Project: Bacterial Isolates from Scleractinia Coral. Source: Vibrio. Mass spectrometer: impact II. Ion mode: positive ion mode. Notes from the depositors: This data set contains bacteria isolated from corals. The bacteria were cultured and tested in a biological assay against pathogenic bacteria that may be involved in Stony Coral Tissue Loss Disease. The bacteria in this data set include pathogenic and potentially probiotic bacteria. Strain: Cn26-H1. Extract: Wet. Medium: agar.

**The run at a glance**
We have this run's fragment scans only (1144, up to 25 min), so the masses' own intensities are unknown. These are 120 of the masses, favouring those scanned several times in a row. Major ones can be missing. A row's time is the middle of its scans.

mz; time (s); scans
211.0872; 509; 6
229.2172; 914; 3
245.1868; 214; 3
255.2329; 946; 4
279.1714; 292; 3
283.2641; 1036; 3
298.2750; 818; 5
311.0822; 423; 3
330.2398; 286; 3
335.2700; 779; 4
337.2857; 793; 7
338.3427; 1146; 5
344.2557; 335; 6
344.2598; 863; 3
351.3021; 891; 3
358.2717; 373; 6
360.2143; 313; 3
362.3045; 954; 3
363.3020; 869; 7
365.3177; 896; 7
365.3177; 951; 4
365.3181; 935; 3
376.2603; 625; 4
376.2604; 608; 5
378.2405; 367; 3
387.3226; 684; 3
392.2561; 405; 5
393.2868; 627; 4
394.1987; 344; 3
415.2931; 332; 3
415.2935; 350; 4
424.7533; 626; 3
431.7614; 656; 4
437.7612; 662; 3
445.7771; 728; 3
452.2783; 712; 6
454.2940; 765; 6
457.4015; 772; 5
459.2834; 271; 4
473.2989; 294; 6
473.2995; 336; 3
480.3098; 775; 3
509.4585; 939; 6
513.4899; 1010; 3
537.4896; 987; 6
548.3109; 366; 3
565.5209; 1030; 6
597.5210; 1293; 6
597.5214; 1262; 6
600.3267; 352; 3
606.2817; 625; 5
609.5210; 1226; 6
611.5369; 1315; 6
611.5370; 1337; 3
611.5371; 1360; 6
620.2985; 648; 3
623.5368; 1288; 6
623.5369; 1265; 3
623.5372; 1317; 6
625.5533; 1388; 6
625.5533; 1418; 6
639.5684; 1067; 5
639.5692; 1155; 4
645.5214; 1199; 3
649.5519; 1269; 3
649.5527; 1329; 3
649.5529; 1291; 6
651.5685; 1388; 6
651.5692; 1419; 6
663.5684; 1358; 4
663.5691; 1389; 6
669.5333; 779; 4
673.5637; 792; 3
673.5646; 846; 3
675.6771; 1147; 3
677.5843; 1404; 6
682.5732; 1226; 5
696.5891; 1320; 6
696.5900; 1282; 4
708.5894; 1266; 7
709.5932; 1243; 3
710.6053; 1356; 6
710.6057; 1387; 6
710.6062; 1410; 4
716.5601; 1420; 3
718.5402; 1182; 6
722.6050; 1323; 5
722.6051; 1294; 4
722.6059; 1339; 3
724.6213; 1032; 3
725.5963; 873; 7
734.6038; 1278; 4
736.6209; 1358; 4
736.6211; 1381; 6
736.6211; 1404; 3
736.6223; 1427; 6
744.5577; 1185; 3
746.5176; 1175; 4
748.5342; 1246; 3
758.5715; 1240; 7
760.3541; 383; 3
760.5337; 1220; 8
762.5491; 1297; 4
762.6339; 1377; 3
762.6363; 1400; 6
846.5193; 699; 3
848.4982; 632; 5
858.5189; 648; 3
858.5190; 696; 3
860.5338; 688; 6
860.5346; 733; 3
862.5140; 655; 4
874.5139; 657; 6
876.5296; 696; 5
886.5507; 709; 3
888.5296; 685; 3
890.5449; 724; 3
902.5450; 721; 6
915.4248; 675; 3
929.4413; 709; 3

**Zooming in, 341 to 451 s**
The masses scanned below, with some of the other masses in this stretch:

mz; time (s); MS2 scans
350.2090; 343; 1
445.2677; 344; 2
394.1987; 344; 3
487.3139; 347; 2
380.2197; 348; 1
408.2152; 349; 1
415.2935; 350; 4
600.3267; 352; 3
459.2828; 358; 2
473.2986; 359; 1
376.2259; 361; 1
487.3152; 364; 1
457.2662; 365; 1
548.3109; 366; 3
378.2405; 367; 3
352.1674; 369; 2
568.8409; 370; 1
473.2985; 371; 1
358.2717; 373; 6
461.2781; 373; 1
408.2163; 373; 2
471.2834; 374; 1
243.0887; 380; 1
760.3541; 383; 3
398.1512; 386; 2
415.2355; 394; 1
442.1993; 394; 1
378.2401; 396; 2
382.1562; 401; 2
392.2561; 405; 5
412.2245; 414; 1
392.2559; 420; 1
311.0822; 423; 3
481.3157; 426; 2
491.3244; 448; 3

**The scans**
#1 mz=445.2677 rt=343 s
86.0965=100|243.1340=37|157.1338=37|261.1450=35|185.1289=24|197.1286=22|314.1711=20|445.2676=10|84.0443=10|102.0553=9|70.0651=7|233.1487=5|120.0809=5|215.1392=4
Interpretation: Ion C20H37N4O7+, likely [M+H]+ of C20H36N4O7; structure open. Estimated probability 0.98.
Assigned peaks:
- m/z 70.0651 C4H8N+
- m/z 84.0443 C4H6NO+
- m/z 86.0965 C5H12N+
- m/z 102.0553 C4H8NO2+
- m/z 120.0809 C8H10N+
- m/z 157.1338 C8H17N2O+
- m/z 185.1289 C9H17N2O2+
- m/z 197.1286 C10H17N2O2+
- m/z 215.1392 C10H19N2O3+
- m/z 233.1487 C10H21N2O4+
- m/z 243.1340 C11H19N2O4+
- m/z 261.1450 C11H21N2O5+ (C9H16N2O2 lost)
- m/z 314.1711 C14H24N3O5+ (C6H13NO2 lost)
- m/z 445.2676 C20H37N4O7+ precursor

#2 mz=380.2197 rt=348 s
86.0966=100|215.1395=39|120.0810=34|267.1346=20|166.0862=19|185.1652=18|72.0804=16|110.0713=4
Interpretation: Tentatively Ile-Thr-Phe, CCC(C)C(N)C(=O)NC(C(=O)NC(Cc1ccccc1)C(=O)O)C(C)O or a related isomer (C19H29N3O5, [M+H]+). Estimated probability 0.53.
Assigned peaks:
- m/z 72.0804 C4H10N+
- m/z 86.0966 C5H12N+
- m/z 110.0713 C5H8N3+
- m/z 120.0810 C8H10N+
- m/z 166.0862 C9H12NO2+
- m/z 185.1652 C10H21N2O+ (C9H9NO4 lost)
- m/z 215.1395 C10H19N2O3+ (C9H11NO2 lost)
- m/z 267.1346 C13H19N2O4+ (C6H11NO lost)

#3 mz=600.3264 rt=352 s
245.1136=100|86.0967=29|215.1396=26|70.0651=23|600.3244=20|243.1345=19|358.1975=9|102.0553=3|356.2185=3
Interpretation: Ion C27H46N5O10+, likely [M+H]+ of C27H45N5O10; structure open. Estimated probability 0.97.
Assigned peaks:
- m/z 70.0651 C4H8N+
- m/z 86.0967 C5H12N+
- m/z 215.1396 C10H19N2O3+
- m/z 243.1345 C11H19N2O4+
- m/z 245.1136 C10H17N2O5+
- m/z 358.1975 C16H28N3O6+
- m/z 600.3244 C27H46N5O10+ precursor

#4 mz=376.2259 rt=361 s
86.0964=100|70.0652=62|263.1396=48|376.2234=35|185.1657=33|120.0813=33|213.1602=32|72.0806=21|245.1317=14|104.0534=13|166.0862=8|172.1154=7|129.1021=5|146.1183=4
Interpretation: Ion formula probably C20H30N3O4+. Estimated probability 0.73.
Assigned peaks:
- m/z 70.0652 C4H8N+
- m/z 72.0806 C4H10N+
- m/z 86.0964 C5H12N+
- m/z 120.0813 C8H10N+
- m/z 129.1021 C6H13N2O+
- m/z 146.1183 C7H16NO2+
- m/z 166.0862 C9H12NO2+
- m/z 185.1657 C10H21N2O+ (C10H9NO3 lost)
- m/z 213.1602 C11H21N2O2+ (C9H9NO2 lost)
- m/z 245.1317 C19H17+
- m/z 263.1396 C14H19N2O3+ (C6H11NO lost)
- m/z 376.2234 C20H30N3O4+ precursor

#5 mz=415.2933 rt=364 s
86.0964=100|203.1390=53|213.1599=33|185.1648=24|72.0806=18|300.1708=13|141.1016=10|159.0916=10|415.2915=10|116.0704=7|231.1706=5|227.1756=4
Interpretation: Ion C20H39N4O5+, likely [M+H]+ of C20H38N4O5; structure open. Estimated probability 0.96.
Assigned peaks:
- m/z 72.0806 C4H10N+
- m/z 86.0964 C5H12N+
- m/z 116.0704 C5H10NO2+
- m/z 141.1016 C7H13N2O+
- m/z 159.0916 C10H11N2+
- m/z 185.1648 C10H21N2O+
- m/z 203.1390 C9H19N2O3+
- m/z 213.1599 C11H21N2O2+
- m/z 227.1756 C12H23N2O2+ (C8H16N2O3 lost)
- m/z 231.1706 C11H23N2O3+ (C9H16N2O2 lost)
- m/z 415.2915 C20H39N4O5+ precursor

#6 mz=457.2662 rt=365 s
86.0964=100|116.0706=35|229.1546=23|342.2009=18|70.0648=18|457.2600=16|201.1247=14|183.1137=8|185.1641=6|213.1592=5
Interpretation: Ion C21H37N4O7+, likely [M+H]+ of C21H36N4O7; structure open. Estimated probability 0.96.
Assigned peaks:
- m/z 70.0648 C4H8N+
- m/z 86.0964 C5H12N+
- m/z 116.0706 C5H10NO2+
- m/z 183.1137 C9H15N2O2+
- m/z 185.1641 C10H21N2O+
- m/z 213.1592 C11H21N2O2+
- m/z 229.1546 C11H21N2O3+
- m/z 342.2009 C16H28N3O5+ (C5H9NO2 lost)

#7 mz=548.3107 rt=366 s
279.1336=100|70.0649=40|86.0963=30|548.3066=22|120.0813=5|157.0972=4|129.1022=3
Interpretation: Ion formula C27H42N5O7+; adduct and structure open. Estimated probability 0.98.
Assigned peaks:
- m/z 70.0649 C4H8N+
- m/z 86.0963 C5H12N+
- m/z 120.0813 C8H10N+
- m/z 279.1336 C14H19N2O4+
- m/z 548.3066 C27H42N5O7+ precursor

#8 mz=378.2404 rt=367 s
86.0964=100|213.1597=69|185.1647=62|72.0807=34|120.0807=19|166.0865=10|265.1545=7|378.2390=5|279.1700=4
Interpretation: Ion C20H32N3O4+, likely [M+H]+ of C20H31N3O4; structure open. Estimated probability 1.00.
Candidates for C20H31N3O4 [M+H]+, with the chance of each:
- Ile-Val-Phe, CCC(C)C(N)C(=O)NC(C(=O)NC(Cc1ccccc1)C(=O)O)C(C)C, p=0.44
- Leu-Val-Phe, CC(C)CC(N)C(=O)NC(C(=O)NC(Cc1ccccc1)C(=O)O)C(C)C, p=0.04
- Val-Ile-Phe, CCC(C)C(NC(=O)C(N)C(C)C)C(=O)NC(Cc1ccccc1)C(=O)O, p=0.03
- none of these, p=0.49
Assigned peaks:
- m/z 72.0807 C4H10N+
- m/z 86.0964 C5H12N+
- m/z 120.0807 C8H10N+
- m/z 166.0865 C9H12NO2+
- m/z 185.1647 C10H21N2O+ (C10H11NO3 lost)
- m/z 213.1597 C11H21N2O2+ (C9H11NO2 lost)
- m/z 265.1545 C14H21N2O3+ (C6H11NO lost)
- m/z 279.1700 C15H23N2O3+ (C5H9NO lost)
- m/z 378.2390 C20H32N3O4+ precursor

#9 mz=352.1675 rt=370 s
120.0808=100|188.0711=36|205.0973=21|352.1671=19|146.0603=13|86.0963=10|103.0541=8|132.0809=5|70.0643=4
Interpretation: [M+H]+, C20H21N3O3, NC(Cc1ccccc1)C(=O)NC(Cc1c[nH]c2ccccc12)C(=O)O, H-phe-trp-oh [level 2].
Assigned peaks:
- m/z 103.0541 C8H7+
- m/z 120.0808 C8H10N+ phenylalanine immonium
- m/z 146.0603 C9H8NO+
- m/z 188.0711 C11H10NO2+ from *C(Cc1c[nH]c2ccccc12)C(=O)O
- m/z 205.0973 C11H13N2O2+ from *NC(Cc1c[nH]c2ccccc12)C(=O)O
- m/z 352.1671 C20H22N3O3+ precursor

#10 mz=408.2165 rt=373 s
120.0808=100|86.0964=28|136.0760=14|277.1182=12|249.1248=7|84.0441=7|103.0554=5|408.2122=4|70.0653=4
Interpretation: Ion C20H30N3O6+, likely [M+H]+ of C20H29N3O6; structure open. Estimated probability 0.97.
Assigned peaks:
- m/z 84.0441 C4H6NO+
- m/z 86.0964 C5H12N+
- m/z 120.0808 C8H10N+
- m/z 136.0760 C8H10NO+
- m/z 277.1182 C14H17N2O4+ (C6H13NO2 lost)
- m/z 408.2122 C20H30N3O6+ precursor

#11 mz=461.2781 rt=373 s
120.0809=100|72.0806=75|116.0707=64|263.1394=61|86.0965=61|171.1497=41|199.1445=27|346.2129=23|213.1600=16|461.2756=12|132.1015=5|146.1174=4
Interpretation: Ion C24H37N4O5+, likely [M+H]+ of C24H36N4O5; structure open. Estimated probability 1.00.
Candidates for C24H36N4O5 [M+H]+, with the chance of each:
- CC(C)C(N)C(=O)NC(C(=O)NC(Cc1ccccc1)C(=O)N1CCCC1C(=O)O)C(C)C (in silico), p=0.15
- none of these, p=0.85
Assigned peaks:
- m/z 72.0806 C4H10N+
- m/z 86.0965 C5H12N+
- m/z 116.0707 C5H10NO2+
- m/z 120.0809 C8H10N+
- m/z 132.1015 C6H14NO2+
- m/z 146.1174 C7H16NO2+
- m/z 171.1497 C9H19N2O+
- m/z 199.1445 C10H19N2O2+
- m/z 213.1600 C11H21N2O2+
- m/z 263.1394 C14H19N2O3+ (C10H18N2O2 lost)
- m/z 346.2129 C19H28N3O3+ (C5H9NO2 lost)
- m/z 461.2756 C24H37N4O5+ precursor

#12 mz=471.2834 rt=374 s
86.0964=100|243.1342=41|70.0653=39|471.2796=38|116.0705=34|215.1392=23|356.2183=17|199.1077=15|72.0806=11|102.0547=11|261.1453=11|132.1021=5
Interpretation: Ion C22H39N4O7+, likely [M+H]+ of C22H38N4O7; structure open. Estimated probability 0.97.
Assigned peaks:
- m/z 70.0653 C4H8N+
- m/z 72.0806 C4H10N+
- m/z 86.0964 C5H12N+
- m/z 102.0547 C4H8NO2+
- m/z 116.0705 C5H10NO2+
- m/z 132.1021 C6H14NO2+
- m/z 199.1077 C9H15N2O3+
- m/z 215.1392 C10H19N2O3+
- m/z 243.1342 C11H19N2O4+
- m/z 261.1453 C11H21N2O5+
- m/z 356.2183 C17H30N3O5+ (C5H9NO2 lost)
- m/z 471.2796 C22H39N4O7+ precursor

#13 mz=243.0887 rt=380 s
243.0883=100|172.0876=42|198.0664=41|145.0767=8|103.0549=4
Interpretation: C12H10N4O2, seen as [M+H]+; assigned to lumichrome, Cc1cc2nc3[nH]c(=O)[nH]c(=O)c3nc2cc1C. Estimated probability 0.94. Class: Pteridines and derivatives.
Candidates for C12H10N4O2 [M+H]+, with the chance of each:
- lumichrome, Cc1cc2nc3[nH]c(=O)[nH]c(=O)c3nc2cc1C, p=0.94
- none of these, p=0.06
Assigned peaks:
- m/z 103.0549 C8H7+ (C4H4N4O2 lost)
- m/z 145.0767 C9H9N2+ (C3H2N2O2 lost)
- m/z 172.0876 C10H10N3+ (C2HNO2 lost)
- m/z 198.0664 C11H8N3O+ (CH3NO lost)
- m/z 243.0883 C12H11N4O2+ precursor

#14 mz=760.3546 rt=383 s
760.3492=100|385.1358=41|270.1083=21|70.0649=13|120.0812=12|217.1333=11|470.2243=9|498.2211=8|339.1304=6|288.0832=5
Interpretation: Fragments with one fitting formula: 120.0812 C8H10N+, 70.0649 C4H8N+. Commonly read as 120.0812 (phenylalanine immonium), 70.0649 (proline immonium), though other structures fit. No confident formula. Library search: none.

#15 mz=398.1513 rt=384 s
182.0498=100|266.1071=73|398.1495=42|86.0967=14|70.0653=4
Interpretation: [M+H]+ of C16H23N5O5S; best candidate, uncertain: 2-Methylthioribosyl-trans-zeatin, CSc1nc(NCC=C(C)CO)c2ncn(C3OC(CO)C(O)C3O)c2n1. Estimated probability 0.69.
Candidates for C16H23N5O5S [M+H]+, with the chance of each:
- 2-Methylthioribosyl-trans-zeatin, CSc1nc(NCC=C(C)CO)c2ncn(C3OC(CO)C(O)C3O)c2n1, p=0.69
- none of these, p=0.31
Assigned peaks:
- m/z 86.0967 C5H12N+
- m/z 182.0498 C6H8N5S+
- m/z 266.1071 C11H16N5OS+ (C5H8O4 lost)
- m/z 398.1495 C16H24N5O5S+ precursor

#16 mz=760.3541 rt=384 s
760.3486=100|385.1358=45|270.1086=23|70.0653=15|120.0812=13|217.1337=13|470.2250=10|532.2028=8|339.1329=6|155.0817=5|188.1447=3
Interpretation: Fragments with one fitting formula: 155.0817 C7H11N2O2+, 120.0812 C8H10N+, 70.0653 C4H8N+. Commonly read as 120.0812 (phenylalanine immonium), 70.0653 (proline immonium), though other structures fit. No confident formula. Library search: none.

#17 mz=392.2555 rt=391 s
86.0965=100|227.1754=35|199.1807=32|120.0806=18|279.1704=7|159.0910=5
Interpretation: Tentatively Leu-Leu-Phe, CC(C)CC(N)C(=O)NC(CC(C)C)C(=O)NC(Cc1ccccc1)C(=O)O or a related isomer (C21H33N3O4, [M+H]+). Estimated probability 0.52.
Candidates for C21H33N3O4 [M+H]+, with the chance of each:
- Leu-Leu-Phe, CC(C)CC(N)C(=O)NC(CC(C)C)C(=O)NC(Cc1ccccc1)C(=O)O, p=0.21
- Ile-Leu-Phe, CCC(C)C(N)C(=O)NC(CC(C)C)C(=O)NC(Cc1ccccc1)C(=O)O, p=0.05
- Leu-Ile-Phe, CCC(C)C(NC(=O)C(N)CC(C)C)C(=O)NC(Cc1ccccc1)C(=O)O, p=0.05
- Ile-Ile-Phe, CCC(C)C(N)C(=O)NC(C(=O)NC(Cc1ccccc1)C(=O)O)C(C)CC, p=0.04
- none of these, p=0.65
Assigned peaks:
- m/z 86.0965 C5H12N+
- m/z 120.0806 C8H10N+
- m/z 159.0910 C10H11N2+
- m/z 199.1807 C11H23N2O+ (C10H11NO3 lost)
- m/z 227.1754 C12H23N2O2+ (C9H11NO2 lost)
- m/z 279.1704 C15H23N2O3+ (C6H11NO lost)

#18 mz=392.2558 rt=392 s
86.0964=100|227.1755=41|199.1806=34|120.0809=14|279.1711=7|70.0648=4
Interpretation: Tentatively Leu-Leu-Phe, CC(C)CC(N)C(=O)NC(CC(C)C)C(=O)NC(Cc1ccccc1)C(=O)O or a related isomer (C21H33N3O4, [M+H]+). Estimated probability 0.52.
Candidates for C21H33N3O4 [M+H]+, with the chance of each:
- Leu-Leu-Phe, CC(C)CC(N)C(=O)NC(CC(C)C)C(=O)NC(Cc1ccccc1)C(=O)O, p=0.21
- Ile-Leu-Phe, CCC(C)C(N)C(=O)NC(CC(C)C)C(=O)NC(Cc1ccccc1)C(=O)O, p=0.05
- Leu-Ile-Phe, CCC(C)C(NC(=O)C(N)CC(C)C)C(=O)NC(Cc1ccccc1)C(=O)O, p=0.05
- Ile-Ile-Phe, CCC(C)C(N)C(=O)NC(C(=O)NC(Cc1ccccc1)C(=O)O)C(C)CC, p=0.04
- none of these, p=0.65
Assigned peaks:
- m/z 70.0648 C4H8N+
- m/z 86.0964 C5H12N+
- m/z 120.0809 C8H10N+
- m/z 199.1806 C11H23N2O+ (C10H11NO3 lost)
- m/z 227.1755 C12H23N2O2+ (C9H11NO2 lost)
- m/z 279.1711 C15H23N2O3+ (C6H11NO lost)

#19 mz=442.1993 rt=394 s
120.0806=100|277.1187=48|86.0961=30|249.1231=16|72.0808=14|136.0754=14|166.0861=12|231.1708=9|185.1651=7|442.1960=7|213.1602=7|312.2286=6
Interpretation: Tentatively Glu-Phe-Phe, NC(CCC(=O)O)C(=O)NC(Cc1ccccc1)C(=O)NC(Cc1ccccc1)C(=O)O or a related isomer (C23H27N3O6, [M+H]+). Estimated probability 0.52.
Candidates for C23H27N3O6 [M+H]+, with the chance of each:
- Glu-Phe-Phe, NC(CCC(=O)O)C(=O)NC(Cc1ccccc1)C(=O)NC(Cc1ccccc1)C(=O)O, p=0.09
- Phe-Glu-Phe, NC(Cc1ccccc1)C(=O)NC(CCC(=O)O)C(=O)NC(Cc1ccccc1)C(=O)O, p=0.05
- none of these, p=0.86
Assigned peaks:
- m/z 72.0808 C4H10N+
- m/z 86.0961 C5H12N+
- m/z 120.0806 C8H10N+
- m/z 136.0754 C8H10NO+
- m/z 166.0861 C9H12NO2+
- m/z 185.1651 C10H21N2O+
- m/z 213.1602 C11H21N2O2+
- m/z 249.1231 C13H17N2O3+ (C10H11NO3 lost)
- m/z 277.1187 C14H17N2O4+ (C9H11NO2 lost)
- m/z 442.1960 C23H28N3O6+ precursor

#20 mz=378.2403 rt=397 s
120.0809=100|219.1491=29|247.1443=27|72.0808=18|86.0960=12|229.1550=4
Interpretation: Tentatively Phe-Leu-Val, CC(C)CC(NC(=O)C(N)Cc1ccccc1)C(=O)NC(C(=O)O)C(C)C or a related isomer (C20H31N3O4, [M+H]+). Estimated probability 0.53.
Assigned peaks:
- m/z 72.0808 C4H10N+
- m/z 86.0960 C5H12N+
- m/z 120.0809 C8H10N+
- m/z 219.1491 C13H19N2O+ (C7H13NO3 lost)
- m/z 229.1550 C11H21N2O3+ (C9H11NO lost)
- m/z 247.1443 C14H19N2O2+ (C6H13NO2 lost)

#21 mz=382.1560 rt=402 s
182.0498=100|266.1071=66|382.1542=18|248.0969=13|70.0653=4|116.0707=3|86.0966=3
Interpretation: Ion C16H24N5O4S+, likely [M+H]+ of C16H23N5O4S; structure open. Estimated probability 0.93. Class: Purine nucleosides.
Candidates for C16H23N5O4S [M+H]+, with the chance of each:
- CSc1nc(NCC=C(C)CO)c2ncn(C3CC(O)C(CO)O3)c2n1 (in silico), p=0.20
- none of these, p=0.80
Assigned peaks:
- m/z 182.0498 C6H8N5S+
- m/z 248.0969 C11H14N5S+ (C5H10O4 lost)
- m/z 266.1071 C11H16N5OS+ (C5H8O3 lost)
- m/z 382.1542 C16H24N5O4S+ precursor

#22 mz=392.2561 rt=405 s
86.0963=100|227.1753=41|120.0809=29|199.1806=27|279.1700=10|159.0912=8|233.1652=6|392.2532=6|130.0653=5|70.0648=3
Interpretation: Ion C21H34N3O4+, likely [M+H]+ of C21H33N3O4; structure open. Estimated probability 0.98.
Candidates for C21H33N3O4 [M+H]+, with the chance of each:
- Leu-Leu-Phe, CC(C)CC(N)C(=O)NC(CC(C)C)C(=O)NC(Cc1ccccc1)C(=O)O, p=0.14
- Ile-Leu-Phe, CCC(C)C(N)C(=O)NC(CC(C)C)C(=O)NC(Cc1ccccc1)C(=O)O, p=0.05
- Ile-Ile-Phe, CCC(C)C(N)C(=O)NC(C(=O)NC(Cc1ccccc1)C(=O)O)C(C)CC, p=0.04
- Leu-Ile-Phe, CCC(C)C(NC(=O)C(N)CC(C)C)C(=O)NC(Cc1ccccc1)C(=O)O, p=0.03
- none of these, p=0.74
Assigned peaks:
- m/z 86.0963 C5H12N+
- m/z 120.0809 C8H10N+
- m/z 130.0653 C9H8N+
- m/z 159.0912 C10H11N2+
- m/z 199.1806 C11H23N2O+ (C10H11NO3 lost)
- m/z 227.1753 C12H23N2O2+ (C9H11NO2 lost)
- m/z 233.1652 C14H21N2O+ (C7H13NO3 lost)
- m/z 279.1700 C15H23N2O3+ (C6H11NO lost)
- m/z 392.2532 C21H34N3O4+ precursor

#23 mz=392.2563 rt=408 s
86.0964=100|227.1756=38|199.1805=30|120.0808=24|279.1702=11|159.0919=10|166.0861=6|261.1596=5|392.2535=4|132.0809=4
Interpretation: Tentatively Leu-Leu-Phe, CC(C)CC(N)C(=O)NC(CC(C)C)C(=O)NC(Cc1ccccc1)C(=O)O or a related isomer (C21H33N3O4, [M+H]+). Estimated probability 0.52.
Candidates for C21H33N3O4 [M+H]+, with the chance of each:
- Leu-Leu-Phe, CC(C)CC(N)C(=O)NC(CC(C)C)C(=O)NC(Cc1ccccc1)C(=O)O, p=0.21
- Ile-Leu-Phe, CCC(C)C(N)C(=O)NC(CC(C)C)C(=O)NC(Cc1ccccc1)C(=O)O, p=0.05
- Leu-Ile-Phe, CCC(C)C(NC(=O)C(N)CC(C)C)C(=O)NC(Cc1ccccc1)C(=O)O, p=0.05
- Ile-Ile-Phe, CCC(C)C(N)C(=O)NC(C(=O)NC(Cc1ccccc1)C(=O)O)C(C)CC, p=0.04
- none of these, p=0.65
Assigned peaks:
- m/z 86.0964 C5H12N+
- m/z 120.0808 C8H10N+
- m/z 159.0919 C10H11N2+
- m/z 166.0861 C9H12NO2+
- m/z 199.1805 C11H23N2O+ (C10H11NO3 lost)
- m/z 227.1756 C12H23N2O2+ (C9H11NO2 lost)
- m/z 261.1596 C15H21N2O2+ (C6H13NO2 lost)
- m/z 279.1702 C15H23N2O3+ (C6H11NO lost)
- m/z 392.2535 C21H34N3O4+ precursor

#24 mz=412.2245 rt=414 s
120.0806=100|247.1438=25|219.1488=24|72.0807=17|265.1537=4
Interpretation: Ion C23H30N3O4+, likely [M+H]+ of C23H29N3O4; structure open. Estimated probability 1.00.
Assigned peaks:
- m/z 72.0807 C4H10N+
- m/z 120.0806 C8H10N+
- m/z 219.1488 C13H19N2O+ (C10H11NO3 lost)
- m/z 247.1438 C14H19N2O2+ (C9H11NO2 lost)
- m/z 265.1537 C14H21N2O3+ (C9H9NO lost)

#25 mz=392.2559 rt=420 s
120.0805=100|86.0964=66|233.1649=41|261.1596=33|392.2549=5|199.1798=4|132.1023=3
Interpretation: Tentatively Phe-Leu-Ile, CCC(C)C(NC(=O)C(CC(C)C)NC(=O)C(N)Cc1ccccc1)C(=O)O or a related isomer (C21H33N3O4, [M+H]+). Estimated probability 0.52.
Assigned peaks:
- m/z 86.0964 C5H12N+
- m/z 120.0805 C8H10N+
- m/z 233.1649 C14H21N2O+ (C7H13NO3 lost)
- m/z 261.1596 C15H21N2O2+ (C6H13NO2 lost)
- m/z 392.2549 C21H34N3O4+ precursor

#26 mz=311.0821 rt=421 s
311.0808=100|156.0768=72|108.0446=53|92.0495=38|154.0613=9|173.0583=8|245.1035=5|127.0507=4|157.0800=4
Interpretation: [M+H]+, C12H14N4O4S, COc1cc(NS(=O)(=O)c2ccc(N)cc2)nc(OC)n1, Sulfadimethoxine [level 2].
Assigned peaks:
- m/z 92.0495 C6H6N+ from *c1ccc(N)cc1
- m/z 108.0446 C6H6NO+
- m/z 127.0507 C5H7N2O2+ (C7H8N2O2S lost)
- m/z 154.0613 C6H8N3O2+ from *Nc1cc(OC)nc(OC)n1
- m/z 156.0768 C6H10N3O2+ from *Nc1cc(OC)nc(OC)n1
- m/z 173.0583 C9H7N3O+•
- m/z 245.1035 C12H13N4O2+ (H2O2S lost)
- m/z 311.0808 C12H15N4O4S+ precursor

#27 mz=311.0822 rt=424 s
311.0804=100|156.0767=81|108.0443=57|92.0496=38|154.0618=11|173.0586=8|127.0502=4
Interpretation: [M+H]+, C12H14N4O4S, COc1cc(NS(=O)(=O)c2ccc(N)cc2)nc(OC)n1, Sulfadimethoxine [level 2].
Assigned peaks:
- m/z 92.0496 C6H6N+ from *c1ccc(N)cc1
- m/z 108.0443 C6H6NO+
- m/z 127.0502 C5H7N2O2+ (C7H8N2O2S lost)
- m/z 154.0618 C6H8N3O2+ from *Nc1cc(OC)nc(OC)n1
- m/z 156.0767 C6H10N3O2+ from *Nc1cc(OC)nc(OC)n1
- m/z 173.0586 C9H7N3O+•
- m/z 311.0804 C12H15N4O4S+ precursor

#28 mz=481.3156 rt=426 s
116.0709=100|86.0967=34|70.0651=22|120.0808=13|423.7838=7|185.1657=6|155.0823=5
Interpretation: Fragments with one fitting formula: 120.0808 C8H10N+, 116.0709 C5H10NO2+, 86.0967 C5H12N+, 70.0651 C4H8N+. Commonly read as 86.0967 (leucine or isoleucine immonium), 70.0651 (proline immonium), though other structures fit. No confident formula. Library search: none.

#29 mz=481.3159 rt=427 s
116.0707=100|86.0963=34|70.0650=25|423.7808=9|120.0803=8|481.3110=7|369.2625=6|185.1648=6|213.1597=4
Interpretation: Fragments with one fitting formula: 120.0803 C8H10N+, 116.0707 C5H10NO2+, 86.0963 C5H12N+, 70.0650 C4H8N+. Commonly read as 86.0963 (leucine or isoleucine immonium), 70.0650 (proline immonium), though other structures fit. No confident formula. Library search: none.

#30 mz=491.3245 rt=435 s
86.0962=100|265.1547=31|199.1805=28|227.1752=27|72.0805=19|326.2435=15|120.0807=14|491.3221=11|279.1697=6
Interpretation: Ion C26H43N4O5+, likely [M+H]+ of C26H42N4O5; structure open. Estimated probability 0.99. Class: Polypeptides.
Candidates for C26H42N4O5 [M+H]+, with the chance of each:
- CC(C)CC(N)C(=O)NC(CC(C)C)C(=O)NC(C(=O)NC(Cc1ccccc1)C(=O)O)C(C)C, p=0.13
- CCC(C)C(NC(=O)C(N)CC(C)C)C(=O)NC(C(=O)NC(Cc1ccccc1)C(=O)O)C(C)C (in silico), p=0.03
- none of these, p=0.84
Assigned peaks:
- m/z 72.0805 C4H10N+
- m/z 86.0962 C5H12N+
- m/z 120.0807 C8H10N+
- m/z 199.1805 C11H23N2O+
- m/z 227.1752 C12H23N2O2+
- m/z 265.1547 C14H21N2O3+
- m/z 279.1697 C15H23N2O3+
- m/z 326.2435 C17H32N3O3+ (C9H11NO2 lost)
- m/z 491.3221 C26H43N4O5+ precursor

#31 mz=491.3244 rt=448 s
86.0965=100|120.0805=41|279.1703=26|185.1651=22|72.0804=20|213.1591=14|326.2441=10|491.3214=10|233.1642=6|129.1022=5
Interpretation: Tentatively CC(C)CC(N)C(=O)NC(CC(C)C)C(=O)NC(C(=O)NC(Cc1ccccc1)C(=O)O)C(C)C or a related isomer (C26H42N4O5, [M+H]+). Estimated probability 0.53.
Assigned peaks:
- m/z 72.0804 C4H10N+
- m/z 86.0965 C5H12N+
- m/z 120.0805 C8H10N+
- m/z 129.1022 C6H13N2O+
- m/z 185.1651 C10H21N2O+
- m/z 213.1591 C11H21N2O2+
- m/z 233.1642 C14H21N2O+
- m/z 279.1703 C15H23N2O3+
- m/z 326.2441 C17H32N3O3+ (C9H11NO2 lost)
- m/z 491.3214 C26H43N4O5+ precursor

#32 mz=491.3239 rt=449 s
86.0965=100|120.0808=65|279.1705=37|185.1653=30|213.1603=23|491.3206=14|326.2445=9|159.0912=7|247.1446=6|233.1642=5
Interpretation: Tentatively CC(C)CC(N)C(=O)NC(CC(C)C)C(=O)NC(C(=O)NC(Cc1ccccc1)C(=O)O)C(C)C or a related isomer (C26H42N4O5, [M+H]+). Estimated probability 0.53.
Assigned peaks:
- m/z 86.0965 C5H12N+
- m/z 120.0808 C8H10N+
- m/z 159.0912 C10H11N2+
- m/z 185.1653 C10H21N2O+
- m/z 213.1603 C11H21N2O2+
- m/z 233.1642 C14H21N2O+
- m/z 247.1446 C14H19N2O2+
- m/z 279.1705 C15H23N2O3+
- m/z 326.2445 C17H32N3O3+ (C9H11NO2 lost)
- m/z 491.3206 C26H43N4O5+ precursor

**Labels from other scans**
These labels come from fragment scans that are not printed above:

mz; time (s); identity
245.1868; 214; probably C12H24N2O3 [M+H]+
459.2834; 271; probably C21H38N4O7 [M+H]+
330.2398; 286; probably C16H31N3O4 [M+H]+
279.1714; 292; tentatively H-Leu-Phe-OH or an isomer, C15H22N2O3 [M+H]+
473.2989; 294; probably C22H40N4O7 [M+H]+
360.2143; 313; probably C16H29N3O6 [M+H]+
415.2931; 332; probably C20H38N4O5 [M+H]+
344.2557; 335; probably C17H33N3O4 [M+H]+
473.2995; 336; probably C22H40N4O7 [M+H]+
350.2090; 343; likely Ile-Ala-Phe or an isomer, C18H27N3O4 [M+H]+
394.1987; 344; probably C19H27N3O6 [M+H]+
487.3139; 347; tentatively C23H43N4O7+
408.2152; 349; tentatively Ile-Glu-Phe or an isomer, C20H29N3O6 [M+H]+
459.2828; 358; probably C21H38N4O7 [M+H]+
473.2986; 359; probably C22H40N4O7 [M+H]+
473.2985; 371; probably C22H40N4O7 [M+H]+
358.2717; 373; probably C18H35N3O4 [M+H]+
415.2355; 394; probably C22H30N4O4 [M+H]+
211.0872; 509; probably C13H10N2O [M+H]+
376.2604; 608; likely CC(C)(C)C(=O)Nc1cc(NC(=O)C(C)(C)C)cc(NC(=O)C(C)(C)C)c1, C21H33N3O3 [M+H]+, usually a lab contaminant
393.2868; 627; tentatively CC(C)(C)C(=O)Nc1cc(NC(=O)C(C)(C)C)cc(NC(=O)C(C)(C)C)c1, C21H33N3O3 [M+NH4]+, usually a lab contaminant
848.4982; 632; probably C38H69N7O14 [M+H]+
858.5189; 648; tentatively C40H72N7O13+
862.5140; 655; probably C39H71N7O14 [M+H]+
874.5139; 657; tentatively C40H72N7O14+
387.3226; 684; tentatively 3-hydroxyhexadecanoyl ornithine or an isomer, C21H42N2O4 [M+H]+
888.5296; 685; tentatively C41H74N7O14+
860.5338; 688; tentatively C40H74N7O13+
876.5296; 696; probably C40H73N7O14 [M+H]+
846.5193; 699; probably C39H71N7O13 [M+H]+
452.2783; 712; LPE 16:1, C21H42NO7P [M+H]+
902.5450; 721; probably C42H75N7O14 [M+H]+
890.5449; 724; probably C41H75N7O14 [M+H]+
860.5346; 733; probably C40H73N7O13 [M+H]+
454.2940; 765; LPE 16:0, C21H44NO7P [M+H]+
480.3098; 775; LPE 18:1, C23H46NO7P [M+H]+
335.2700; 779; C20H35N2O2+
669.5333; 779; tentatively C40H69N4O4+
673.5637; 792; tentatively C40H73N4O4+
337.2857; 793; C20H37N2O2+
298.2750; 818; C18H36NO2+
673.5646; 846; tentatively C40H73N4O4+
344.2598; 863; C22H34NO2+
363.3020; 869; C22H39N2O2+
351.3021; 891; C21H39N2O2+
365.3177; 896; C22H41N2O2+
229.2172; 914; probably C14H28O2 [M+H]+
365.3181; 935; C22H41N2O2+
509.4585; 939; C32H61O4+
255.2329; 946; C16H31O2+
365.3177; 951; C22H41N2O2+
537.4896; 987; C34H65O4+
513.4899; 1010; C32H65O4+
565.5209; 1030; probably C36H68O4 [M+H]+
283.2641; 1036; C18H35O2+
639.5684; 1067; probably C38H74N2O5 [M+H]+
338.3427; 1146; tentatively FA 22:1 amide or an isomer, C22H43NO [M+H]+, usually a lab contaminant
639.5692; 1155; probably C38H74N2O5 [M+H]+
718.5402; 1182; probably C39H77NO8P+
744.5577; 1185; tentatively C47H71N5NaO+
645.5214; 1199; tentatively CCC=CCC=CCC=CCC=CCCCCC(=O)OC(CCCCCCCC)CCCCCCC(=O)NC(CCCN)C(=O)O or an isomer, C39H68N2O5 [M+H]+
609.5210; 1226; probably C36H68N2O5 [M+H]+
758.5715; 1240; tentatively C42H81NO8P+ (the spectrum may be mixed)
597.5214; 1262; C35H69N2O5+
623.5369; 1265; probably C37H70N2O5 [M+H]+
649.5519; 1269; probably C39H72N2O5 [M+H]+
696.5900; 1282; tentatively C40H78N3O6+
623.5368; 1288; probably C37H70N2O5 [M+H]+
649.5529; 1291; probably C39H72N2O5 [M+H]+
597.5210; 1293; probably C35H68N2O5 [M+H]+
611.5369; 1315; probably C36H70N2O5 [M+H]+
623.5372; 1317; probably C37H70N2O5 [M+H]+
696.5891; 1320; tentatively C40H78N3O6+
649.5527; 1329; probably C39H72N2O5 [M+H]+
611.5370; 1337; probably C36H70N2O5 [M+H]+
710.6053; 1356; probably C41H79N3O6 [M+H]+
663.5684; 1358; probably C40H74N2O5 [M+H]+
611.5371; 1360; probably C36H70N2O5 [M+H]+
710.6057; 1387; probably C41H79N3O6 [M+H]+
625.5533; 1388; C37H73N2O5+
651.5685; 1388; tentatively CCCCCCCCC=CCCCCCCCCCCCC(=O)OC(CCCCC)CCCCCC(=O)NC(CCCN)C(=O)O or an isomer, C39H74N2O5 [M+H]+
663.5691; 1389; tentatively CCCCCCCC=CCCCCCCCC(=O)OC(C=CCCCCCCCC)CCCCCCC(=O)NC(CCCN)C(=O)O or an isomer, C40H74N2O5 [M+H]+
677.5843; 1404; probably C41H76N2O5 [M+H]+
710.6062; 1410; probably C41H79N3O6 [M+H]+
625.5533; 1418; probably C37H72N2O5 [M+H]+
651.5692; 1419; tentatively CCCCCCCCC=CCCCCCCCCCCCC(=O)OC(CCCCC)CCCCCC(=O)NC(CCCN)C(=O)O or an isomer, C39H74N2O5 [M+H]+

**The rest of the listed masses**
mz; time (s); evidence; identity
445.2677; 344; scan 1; probably C20H36N4O7 [M+H]+
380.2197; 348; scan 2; tentatively Ile-Thr-Phe or an isomer, C19H29N3O5 [M+H]+
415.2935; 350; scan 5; probably C20H38N4O5 [M+H]+
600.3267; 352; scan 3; probably C27H45N5O10 [M+H]+
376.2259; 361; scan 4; tentatively C20H30N3O4+
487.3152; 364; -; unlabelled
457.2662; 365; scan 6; probably C21H36N4O7 [M+H]+
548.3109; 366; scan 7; C27H42N5O7+
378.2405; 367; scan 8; probably C20H31N3O4 [M+H]+
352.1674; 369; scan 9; putatively H-phe-trp-oh, C20H21N3O3 [M+H]+
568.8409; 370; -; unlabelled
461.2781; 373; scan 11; probably C24H36N4O5 [M+H]+
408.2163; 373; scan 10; probably C20H29N3O6 [M+H]+
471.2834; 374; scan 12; probably C22H38N4O7 [M+H]+
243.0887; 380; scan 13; lumichrome, C12H10N4O2 [M+H]+
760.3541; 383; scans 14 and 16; unlabelled
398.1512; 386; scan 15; tentatively 2-Methylthioribosyl-trans-zeatin, C16H23N5O5S [M+H]+
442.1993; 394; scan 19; tentatively Glu-Phe-Phe or an isomer, C23H27N3O6 [M+H]+
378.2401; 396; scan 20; tentatively Phe-Leu-Val or an isomer, C20H31N3O4 [M+H]+
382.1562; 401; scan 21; probably C16H23N5O4S [M+H]+
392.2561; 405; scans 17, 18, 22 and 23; tentatively Leu-Leu-Phe or an isomer, C21H33N3O4 [M+H]+
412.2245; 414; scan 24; probably C23H29N3O4 [M+H]+
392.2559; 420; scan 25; tentatively Phe-Leu-Ile or an isomer, C21H33N3O4 [M+H]+
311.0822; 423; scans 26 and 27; putatively Sulfadimethoxine, C12H14N4O4S [M+H]+, often an added standard
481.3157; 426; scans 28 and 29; unlabelled
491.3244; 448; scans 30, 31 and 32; tentatively CC(C)CC(N)C(=O)NC(CC(C)C)C(=O)NC(C(=O)NC(Cc1ccccc1)C(=O)O)C(C)C or an isomer, C26H42N4O5 [M+H]+
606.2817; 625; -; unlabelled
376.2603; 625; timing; probably [M+H]+ of the molecule that gives 393.2868 (C21H33N3O3), usually a lab contaminant
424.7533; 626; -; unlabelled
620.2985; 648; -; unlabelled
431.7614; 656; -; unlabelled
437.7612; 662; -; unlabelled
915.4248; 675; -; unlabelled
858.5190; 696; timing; probably [M+H-H2O]+ of the molecule that gives 876.5296 (C40H73N7O14)
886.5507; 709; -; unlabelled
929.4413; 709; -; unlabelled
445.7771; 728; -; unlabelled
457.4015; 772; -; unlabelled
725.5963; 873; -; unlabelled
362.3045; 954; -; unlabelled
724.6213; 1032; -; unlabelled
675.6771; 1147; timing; probably [2M+H]+ of the molecule that gives 338.3427 (tentatively FA 22:1 amide or an isomer), usually a lab contaminant
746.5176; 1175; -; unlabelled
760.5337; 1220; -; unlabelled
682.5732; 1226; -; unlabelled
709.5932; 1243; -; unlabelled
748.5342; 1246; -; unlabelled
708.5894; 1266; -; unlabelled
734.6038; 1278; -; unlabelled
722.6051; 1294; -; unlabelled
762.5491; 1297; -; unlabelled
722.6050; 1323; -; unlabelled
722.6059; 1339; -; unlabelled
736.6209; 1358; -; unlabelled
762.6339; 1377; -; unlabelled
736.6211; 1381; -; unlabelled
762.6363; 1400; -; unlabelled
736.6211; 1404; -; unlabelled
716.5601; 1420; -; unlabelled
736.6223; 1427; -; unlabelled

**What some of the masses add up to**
- At 627 s, 2 masses probably come from one molecule, tentatively CC(C)(C)C(=O)Nc1cc(NC(=O)C(C)(C)C)cc(NC(=O)C(C)(C)C)c1 (C21H33N3O3), usually a lab contaminant: 393.2868 [M+NH4]+ and 376.2603 [M+H]+.
- At 696 s, 2 masses probably come from one molecule, C40H73N7O14: 876.5296 [M+H]+ and 858.5190 [M+H-H2O]+.
- At 1146 s, 2 masses probably come from one molecule, tentatively FA 22:1 amide or an isomer (C22H43NO), usually a lab contaminant: 338.3427 [M+H]+ and 675.6771 [2M+H]+.